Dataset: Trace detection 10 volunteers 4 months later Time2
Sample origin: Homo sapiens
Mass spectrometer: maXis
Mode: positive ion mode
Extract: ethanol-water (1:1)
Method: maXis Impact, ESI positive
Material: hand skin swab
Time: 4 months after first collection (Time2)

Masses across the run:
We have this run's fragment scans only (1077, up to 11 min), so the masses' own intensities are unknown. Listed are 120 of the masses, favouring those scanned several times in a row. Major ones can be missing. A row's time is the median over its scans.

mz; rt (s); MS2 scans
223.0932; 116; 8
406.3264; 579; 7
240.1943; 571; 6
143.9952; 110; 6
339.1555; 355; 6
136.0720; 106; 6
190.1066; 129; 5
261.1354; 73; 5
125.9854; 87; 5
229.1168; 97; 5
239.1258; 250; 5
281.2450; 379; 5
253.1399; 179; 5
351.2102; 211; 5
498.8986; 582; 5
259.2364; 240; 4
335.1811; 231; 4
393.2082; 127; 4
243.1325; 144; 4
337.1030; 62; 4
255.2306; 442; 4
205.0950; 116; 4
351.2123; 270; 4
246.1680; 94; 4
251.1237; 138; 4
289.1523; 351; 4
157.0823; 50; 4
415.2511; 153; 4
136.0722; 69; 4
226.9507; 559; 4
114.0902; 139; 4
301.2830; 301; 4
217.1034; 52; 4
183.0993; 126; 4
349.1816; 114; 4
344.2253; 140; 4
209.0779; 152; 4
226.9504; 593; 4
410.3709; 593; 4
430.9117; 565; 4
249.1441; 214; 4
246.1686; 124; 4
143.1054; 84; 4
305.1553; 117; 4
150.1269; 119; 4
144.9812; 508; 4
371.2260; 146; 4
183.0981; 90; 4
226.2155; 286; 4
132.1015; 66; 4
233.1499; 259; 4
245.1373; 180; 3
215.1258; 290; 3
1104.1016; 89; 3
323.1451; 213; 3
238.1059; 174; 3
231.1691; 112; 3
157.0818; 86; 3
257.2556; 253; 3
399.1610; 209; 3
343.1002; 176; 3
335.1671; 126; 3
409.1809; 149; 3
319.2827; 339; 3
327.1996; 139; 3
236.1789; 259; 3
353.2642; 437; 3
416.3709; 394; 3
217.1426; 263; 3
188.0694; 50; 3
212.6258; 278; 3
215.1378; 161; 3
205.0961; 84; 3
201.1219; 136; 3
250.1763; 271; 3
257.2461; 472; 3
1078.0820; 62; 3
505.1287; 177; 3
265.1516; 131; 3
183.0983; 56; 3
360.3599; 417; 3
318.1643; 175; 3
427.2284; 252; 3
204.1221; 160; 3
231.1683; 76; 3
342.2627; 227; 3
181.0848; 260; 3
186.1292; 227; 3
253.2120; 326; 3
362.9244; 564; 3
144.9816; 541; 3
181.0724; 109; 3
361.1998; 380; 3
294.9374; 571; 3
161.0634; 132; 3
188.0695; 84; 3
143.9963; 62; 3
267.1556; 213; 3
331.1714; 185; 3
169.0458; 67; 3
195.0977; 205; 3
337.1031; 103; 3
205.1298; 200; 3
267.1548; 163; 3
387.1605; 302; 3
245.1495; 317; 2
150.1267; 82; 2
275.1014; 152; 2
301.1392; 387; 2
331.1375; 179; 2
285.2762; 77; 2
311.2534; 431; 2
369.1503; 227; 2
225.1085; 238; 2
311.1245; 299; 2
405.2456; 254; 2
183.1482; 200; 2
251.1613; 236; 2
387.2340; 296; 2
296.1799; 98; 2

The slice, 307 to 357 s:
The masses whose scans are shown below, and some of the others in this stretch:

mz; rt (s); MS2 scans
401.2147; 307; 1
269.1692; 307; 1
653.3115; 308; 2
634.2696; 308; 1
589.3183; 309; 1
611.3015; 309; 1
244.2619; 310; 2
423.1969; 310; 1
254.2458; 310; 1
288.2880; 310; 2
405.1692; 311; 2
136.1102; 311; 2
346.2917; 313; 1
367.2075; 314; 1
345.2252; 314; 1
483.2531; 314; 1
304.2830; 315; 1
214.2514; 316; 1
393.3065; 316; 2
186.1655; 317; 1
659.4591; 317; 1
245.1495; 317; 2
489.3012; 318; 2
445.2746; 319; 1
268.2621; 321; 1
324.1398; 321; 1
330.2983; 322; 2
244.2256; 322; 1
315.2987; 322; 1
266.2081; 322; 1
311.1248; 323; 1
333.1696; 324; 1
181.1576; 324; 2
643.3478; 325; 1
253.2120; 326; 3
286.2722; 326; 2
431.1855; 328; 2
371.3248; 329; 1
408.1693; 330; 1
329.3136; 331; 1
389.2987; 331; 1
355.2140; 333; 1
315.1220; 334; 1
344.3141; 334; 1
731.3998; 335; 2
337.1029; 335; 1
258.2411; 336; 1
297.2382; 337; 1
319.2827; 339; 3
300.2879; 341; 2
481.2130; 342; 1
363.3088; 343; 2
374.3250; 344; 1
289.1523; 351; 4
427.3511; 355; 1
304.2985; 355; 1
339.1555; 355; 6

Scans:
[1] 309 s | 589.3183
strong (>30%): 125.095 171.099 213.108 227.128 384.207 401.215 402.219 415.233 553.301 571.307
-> Ion formula C29H49O12+; adduct and structure open. A better scan would help confirm this. Some main peaks are unassigned, so the spectrum may be mixed.

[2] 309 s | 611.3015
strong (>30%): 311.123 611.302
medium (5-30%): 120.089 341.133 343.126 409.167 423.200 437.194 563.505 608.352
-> Best ion formula, uncertain: C29H48NaO12+.
Annotated peaks: m/z 343.126 C12H23O11+; m/z 437.194 C17H34NaO11+; m/z 611.302 C29H48NaO12+ (precursor)

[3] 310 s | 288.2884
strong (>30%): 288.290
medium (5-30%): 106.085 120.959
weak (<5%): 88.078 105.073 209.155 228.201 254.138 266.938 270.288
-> Best ion formula, uncertain: C17H38NO2+.

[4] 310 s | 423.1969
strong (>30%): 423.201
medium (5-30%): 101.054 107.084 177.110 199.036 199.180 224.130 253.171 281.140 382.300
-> Best ion formula, uncertain: C20H32NaO8+. This ion alone may not settle the call.

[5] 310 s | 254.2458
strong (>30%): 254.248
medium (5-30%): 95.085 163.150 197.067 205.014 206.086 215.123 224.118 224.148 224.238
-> Best ion formula, uncertain: C16H32NO+. This ion alone may not settle the call.

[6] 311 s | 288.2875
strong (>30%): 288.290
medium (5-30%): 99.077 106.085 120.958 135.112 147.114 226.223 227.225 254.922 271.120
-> Best ion formula, uncertain: C17H38NO2+. A better scan would help confirm this.

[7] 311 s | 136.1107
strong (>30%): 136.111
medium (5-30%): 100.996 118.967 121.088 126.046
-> Best ion formula, uncertain: C9H14N+.

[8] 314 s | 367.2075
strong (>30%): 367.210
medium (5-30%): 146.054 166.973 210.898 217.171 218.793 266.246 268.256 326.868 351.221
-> Best ion formula, uncertain: C18H32NaO6+. This ion alone may not settle the call.

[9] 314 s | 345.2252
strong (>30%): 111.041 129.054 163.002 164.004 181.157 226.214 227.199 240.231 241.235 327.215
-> Best ion formula, uncertain: C18H33O6+. A better scan would help confirm this.

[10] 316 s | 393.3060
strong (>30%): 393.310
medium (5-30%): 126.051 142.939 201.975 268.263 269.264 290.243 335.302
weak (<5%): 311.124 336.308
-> [M+Na]+ of C21H42N2O3; a weak lead is Myristamidopropyl betaine, CCCCCCCCCCCCCC(=O)NCCC[N+](C)(C)CC(=O)[O-] or something close to it. This ion alone may not settle the call.
Annotated peaks: m/z 126.051 C4H9NNaO2+; m/z 268.263 C17H34NO+; m/z 290.243 C17H33NNaO+; m/z 393.310 C21H42N2NaO3+ (precursor)

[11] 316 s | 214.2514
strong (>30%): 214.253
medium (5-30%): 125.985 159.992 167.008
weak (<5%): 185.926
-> Best ion formula, uncertain: C14H32N+.

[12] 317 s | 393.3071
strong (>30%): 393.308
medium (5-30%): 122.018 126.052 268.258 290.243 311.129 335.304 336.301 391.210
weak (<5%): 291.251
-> Best ion formula, uncertain: C21H42N2NaO3+. This ion alone may not settle the call.

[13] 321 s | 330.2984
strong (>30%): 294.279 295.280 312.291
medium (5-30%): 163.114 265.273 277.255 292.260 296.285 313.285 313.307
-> Best ion formula, uncertain: C19H40NO3+.
Annotated peaks: m/z 277.255 C19H33O+ (2 H2O + NH3 lost); m/z 294.279 C19H36NO+ (2 H2O lost); m/z 312.291 C19H38NO2+ (H2O lost)

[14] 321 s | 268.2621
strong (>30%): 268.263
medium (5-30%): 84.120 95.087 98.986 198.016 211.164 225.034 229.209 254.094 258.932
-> Best ion formula, uncertain: C17H34NO+. This ion alone may not settle the call.

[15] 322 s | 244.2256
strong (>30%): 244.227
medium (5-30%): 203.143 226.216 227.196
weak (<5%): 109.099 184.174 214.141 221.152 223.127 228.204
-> Best ion formula, uncertain: C14H30NO2+.

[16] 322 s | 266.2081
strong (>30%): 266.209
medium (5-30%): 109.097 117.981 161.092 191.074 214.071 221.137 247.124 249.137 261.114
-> Best ion formula, uncertain: C14H29NNaO2+. This ion alone may not settle the call.

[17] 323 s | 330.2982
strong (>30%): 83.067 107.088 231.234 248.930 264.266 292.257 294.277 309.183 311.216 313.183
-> Best ion formula, uncertain: C19H40NO3+. A better scan would help confirm this. Some main peaks are unassigned, so the spectrum may be mixed.

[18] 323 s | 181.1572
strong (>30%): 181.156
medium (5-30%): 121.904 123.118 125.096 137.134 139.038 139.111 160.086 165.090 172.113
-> Ion formula C12H21O+; adduct and structure open. A better scan would help confirm this.

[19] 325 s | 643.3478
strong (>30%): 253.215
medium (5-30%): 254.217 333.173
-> Ion formula C28H60NaO10S2+; adduct and structure open.

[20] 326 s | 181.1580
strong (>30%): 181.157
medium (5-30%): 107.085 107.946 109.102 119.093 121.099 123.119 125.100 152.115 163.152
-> Best ion formula, uncertain: C12H21O+. A better scan would help confirm this.

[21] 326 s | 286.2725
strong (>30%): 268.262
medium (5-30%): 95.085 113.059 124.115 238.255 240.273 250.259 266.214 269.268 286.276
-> Likely formula C17H35NO2 ([M+H]+, ion C17H36NO2+).
Annotated peaks: m/z 95.085 C7H11+; m/z 113.059 C6H9O2+; m/z 238.255 C16H32N+ (CH4O2 lost); m/z 268.262 C17H34NO+ (H2O lost); m/z 286.276 C17H36NO2+ (precursor)

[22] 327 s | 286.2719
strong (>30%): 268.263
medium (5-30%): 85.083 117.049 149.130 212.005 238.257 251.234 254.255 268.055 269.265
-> Ion formula C17H36NO2+; adduct and structure open.
Annotated peaks: m/z 268.263 C17H34NO+ (H2O lost)

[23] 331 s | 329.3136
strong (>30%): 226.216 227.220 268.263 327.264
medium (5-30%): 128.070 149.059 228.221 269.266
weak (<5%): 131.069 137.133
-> Likely formula C19H40N2O2 ([M+H]+, ion C19H41N2O2+). A better scan would help confirm this.
Annotated peaks: m/z 128.070 C6H10NO2+; m/z 137.133 C10H17+; m/z 226.216 C14H28NO+; m/z 268.263 C17H34NO+ (C2H7NO lost)
Candidates for C19H40N2O2 [M+H]+, with the chance of each: N,N-dimethyl-3-(tetradecanoylamino)propan-1-amine oxide, CCCCCCCCCCCCCC(=O)NCCC[N+](C)(C)[O-] 0.27; 6-(2-hydroxyethylamino)-N-undecylhexanamide, CCCCCCCCCCCNC(=O)CCCCCNCCO 0.03; something else 0.70

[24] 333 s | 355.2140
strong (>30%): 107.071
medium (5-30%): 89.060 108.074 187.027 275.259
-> [M+H]+ of C16H34O6S; probably 2-(2-dodecoxyethoxy)ethyl hydrogen sulfate, CCCCCCCCCCCCOCCOCCOS(=O)(=O)O or a near isomer.
Annotated peaks: m/z 89.060 C4H9O2+; m/z 107.071 C4H11O3+; m/z 187.027 C4H11O6S+; m/z 275.259 C16H35O3+ (SO3 lost)

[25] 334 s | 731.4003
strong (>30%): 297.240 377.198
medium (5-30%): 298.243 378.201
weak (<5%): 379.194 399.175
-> Comes out with scan 24, and together they fit one molecule, C16H34O6S, as [M+H]+ there and [2M+Na]+ here. The ion is then C32H68NaO12S2+.

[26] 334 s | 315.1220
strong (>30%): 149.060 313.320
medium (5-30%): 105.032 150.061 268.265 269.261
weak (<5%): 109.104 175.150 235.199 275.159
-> [M+H]+ of C18H18O5, probably Diethylene glycol dibenzoate, O=C(OCCOCCOC(=O)c1ccccc1)c1ccccc1.
Annotated peaks: m/z 105.032 C7H5O+ benzoyl; m/z 149.060 C9H9O2+
Candidates for C18H18O5 [M+H]+, with the chance of each: Diethylene glycol dibenzoate, O=C(OCCOCCOC(=O)c1ccccc1)c1ccccc1 0.83; something else 0.17

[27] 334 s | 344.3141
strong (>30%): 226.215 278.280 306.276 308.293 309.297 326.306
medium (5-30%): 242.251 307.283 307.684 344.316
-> Best ion formula, uncertain: C20H42NO3+.

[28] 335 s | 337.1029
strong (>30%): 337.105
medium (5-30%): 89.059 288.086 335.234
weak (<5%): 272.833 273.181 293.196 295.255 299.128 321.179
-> Comes out with scan 26, and together they fit one molecule, C18H18O5, as [M+H]+ there and [M+Na]+ here. The ion is then C18H18NaO5+.

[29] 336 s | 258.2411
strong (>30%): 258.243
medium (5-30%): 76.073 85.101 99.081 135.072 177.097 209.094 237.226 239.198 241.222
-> Best ion formula, uncertain: C15H32NO2+. A better scan would help confirm this. Some main peaks are unassigned, so the spectrum may be mixed.

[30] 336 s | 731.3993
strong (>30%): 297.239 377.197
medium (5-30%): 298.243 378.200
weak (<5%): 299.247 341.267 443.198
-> Elutes with scan 24, and the two masses fit one molecule, C16H34O6S, as [M+H]+ there and [2M+Na]+ here. So this ion is probably C32H68NaO12S2+.

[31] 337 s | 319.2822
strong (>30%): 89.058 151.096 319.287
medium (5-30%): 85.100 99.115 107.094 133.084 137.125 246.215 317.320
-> [M+H]+ of C18H38O4; a weak lead is Triethylene Glycol Monododecyl Ether, CCCCCCCCCCCCOCCOCCOCCO or something close to it.
Annotated peaks: m/z 85.100 C6H13+; m/z 99.115 C7H15+; m/z 151.096 C6H15O4+; m/z 319.287 C18H39O4+ (precursor)
Candidates for C18H38O4 [M+H]+, with the chance of each: Triethylene Glycol Monododecyl Ether, CCCCCCCCCCCCOCCOCCOCCO 0.21; something else 0.79

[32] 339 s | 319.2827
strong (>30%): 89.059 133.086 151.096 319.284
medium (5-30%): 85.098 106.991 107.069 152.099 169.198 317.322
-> Likely formula C18H38O4 ([M+H]+, ion C18H39O4+). Likely class: Organooxygen compounds.
Annotated peaks: m/z 107.069 C4H11O3+; m/z 151.096 C6H15O4+; m/z 319.284 C18H39O4+ (precursor)

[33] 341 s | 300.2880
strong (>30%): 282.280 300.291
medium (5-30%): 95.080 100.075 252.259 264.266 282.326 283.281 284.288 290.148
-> Likely formula C18H37NO2 ([M+H]+, ion C18H38NO2+).
Annotated peaks: m/z 100.075 C5H10NO+; m/z 264.266 C18H34N+ (2 H2O lost); m/z 282.280 C18H36NO+ (H2O lost); m/z 300.291 C18H38NO2+ (precursor)

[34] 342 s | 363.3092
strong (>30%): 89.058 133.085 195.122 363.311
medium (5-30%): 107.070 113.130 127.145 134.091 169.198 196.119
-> [M+H]+ of C20H42O5; a weak lead is 3,6,9,12-Tetraoxatetracosan-1-ol, CCCCCCCCCCCCOCCOCCOCCOCCO or something close to it.

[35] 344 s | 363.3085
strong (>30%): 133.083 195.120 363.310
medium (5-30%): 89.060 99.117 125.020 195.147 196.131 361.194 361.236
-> Ion formula C20H43O5+; adduct and structure open. A better scan would help confirm this. Some main peaks are unassigned, so the spectrum may be mixed.

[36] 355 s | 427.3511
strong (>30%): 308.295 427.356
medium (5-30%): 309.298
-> [M+H]+ of C24H46N2O4; a weak lead is CCCCCCCCC=CCCCCCCCC(=O)NCCN(CCO)CC(=O)O or something close to it.
Annotated peaks: m/z 308.295 C20H38NO+; m/z 427.356 C24H47N2O4+ (precursor)

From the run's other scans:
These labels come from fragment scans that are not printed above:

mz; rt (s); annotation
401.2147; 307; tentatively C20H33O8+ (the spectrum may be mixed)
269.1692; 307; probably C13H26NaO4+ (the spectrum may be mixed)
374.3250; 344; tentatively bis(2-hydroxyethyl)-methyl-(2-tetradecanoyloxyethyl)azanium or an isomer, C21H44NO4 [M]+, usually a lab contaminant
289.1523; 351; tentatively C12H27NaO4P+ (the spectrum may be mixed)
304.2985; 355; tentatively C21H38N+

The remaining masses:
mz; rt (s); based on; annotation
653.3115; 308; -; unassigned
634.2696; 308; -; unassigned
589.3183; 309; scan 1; probably C29H49O12+ (the spectrum may be mixed)
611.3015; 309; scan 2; tentatively C29H48NaO12+
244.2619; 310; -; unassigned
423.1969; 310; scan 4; tentatively C20H32NaO8+
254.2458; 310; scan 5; tentatively C16H32NO+
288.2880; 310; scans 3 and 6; tentatively C17H38NO2+
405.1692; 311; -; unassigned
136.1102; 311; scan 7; tentatively C9H14N+
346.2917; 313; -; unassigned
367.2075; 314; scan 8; tentatively C18H32NaO6+
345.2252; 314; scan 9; tentatively C18H33O6+
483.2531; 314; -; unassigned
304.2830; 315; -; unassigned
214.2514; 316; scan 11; tentatively C14H32N+
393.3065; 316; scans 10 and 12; tentatively Myristamidopropyl betaine or an isomer, C21H42N2O3 [M+Na]+, usually a lab contaminant
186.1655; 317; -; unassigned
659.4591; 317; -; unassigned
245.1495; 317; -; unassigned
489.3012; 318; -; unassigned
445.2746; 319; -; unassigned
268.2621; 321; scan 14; tentatively C17H34NO+
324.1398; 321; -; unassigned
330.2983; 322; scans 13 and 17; tentatively C19H40NO3+
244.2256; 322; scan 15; tentatively C14H30NO2+
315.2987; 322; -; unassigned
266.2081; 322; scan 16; tentatively C14H29NNaO2+
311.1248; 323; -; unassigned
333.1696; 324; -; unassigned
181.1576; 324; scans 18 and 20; probably C12H21O+
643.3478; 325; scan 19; C28H60NaO10S2+
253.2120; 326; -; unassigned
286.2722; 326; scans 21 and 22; probably C17H35NO2 [M+H]+
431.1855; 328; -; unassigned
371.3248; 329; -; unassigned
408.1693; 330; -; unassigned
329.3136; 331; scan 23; probably C19H40N2O2 [M+H]+
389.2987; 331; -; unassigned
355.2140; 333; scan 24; likely 2-(2-dodecoxyethoxy)ethyl hydrogen sulfate or an isomer, C16H34O6S [M+H]+, usually a lab contaminant
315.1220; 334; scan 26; likely Diethylene glycol dibenzoate, C18H18O5 [M+H]+, usually a lab contaminant
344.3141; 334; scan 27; tentatively C20H42NO3+
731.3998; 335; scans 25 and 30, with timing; probably [2M+Na]+ of the molecule that gives 355.2140 (likely 2-(2-dodecoxyethoxy)ethyl hydrogen sulfate or an isomer), usually a lab contaminant
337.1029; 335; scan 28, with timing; probably [M+Na]+ of the molecule that gives 315.1220 (likely Diethylene glycol dibenzoate), usually a lab contaminant
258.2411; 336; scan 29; tentatively C15H32NO2+ (the spectrum may be mixed)
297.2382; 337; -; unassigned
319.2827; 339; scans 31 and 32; tentatively Triethylene Glycol Monododecyl Ether or an isomer, C18H38O4 [M+H]+, usually a lab contaminant
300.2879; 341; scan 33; probably C18H37NO2 [M+H]+
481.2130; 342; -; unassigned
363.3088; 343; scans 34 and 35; tentatively 3,6,9,12-Tetraoxatetracosan-1-ol or an isomer, C20H42O5 [M+H]+, usually a lab contaminant
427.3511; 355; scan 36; tentatively CCCCCCCCC=CCCCCCCCC(=O)NCCN(CCO)CC(=O)O or an isomer, C24H46N2O4 [M+H]+, usually a lab contaminant
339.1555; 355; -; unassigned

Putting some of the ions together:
- At 333 s, 2 masses probably come from one molecule, likely 2-(2-dodecoxyethoxy)ethyl hydrogen sulfate or an isomer (C16H34O6S), usually a lab contaminant: 355.2140 [M+H]+ and 731.3998 [2M+Na]+.
- At 334 s, 2 masses probably come from one molecule, likely Diethylene glycol dibenzoate (C18H18O5), usually a lab contaminant: 315.1220 [M+H]+ and 337.1029 [M+Na]+.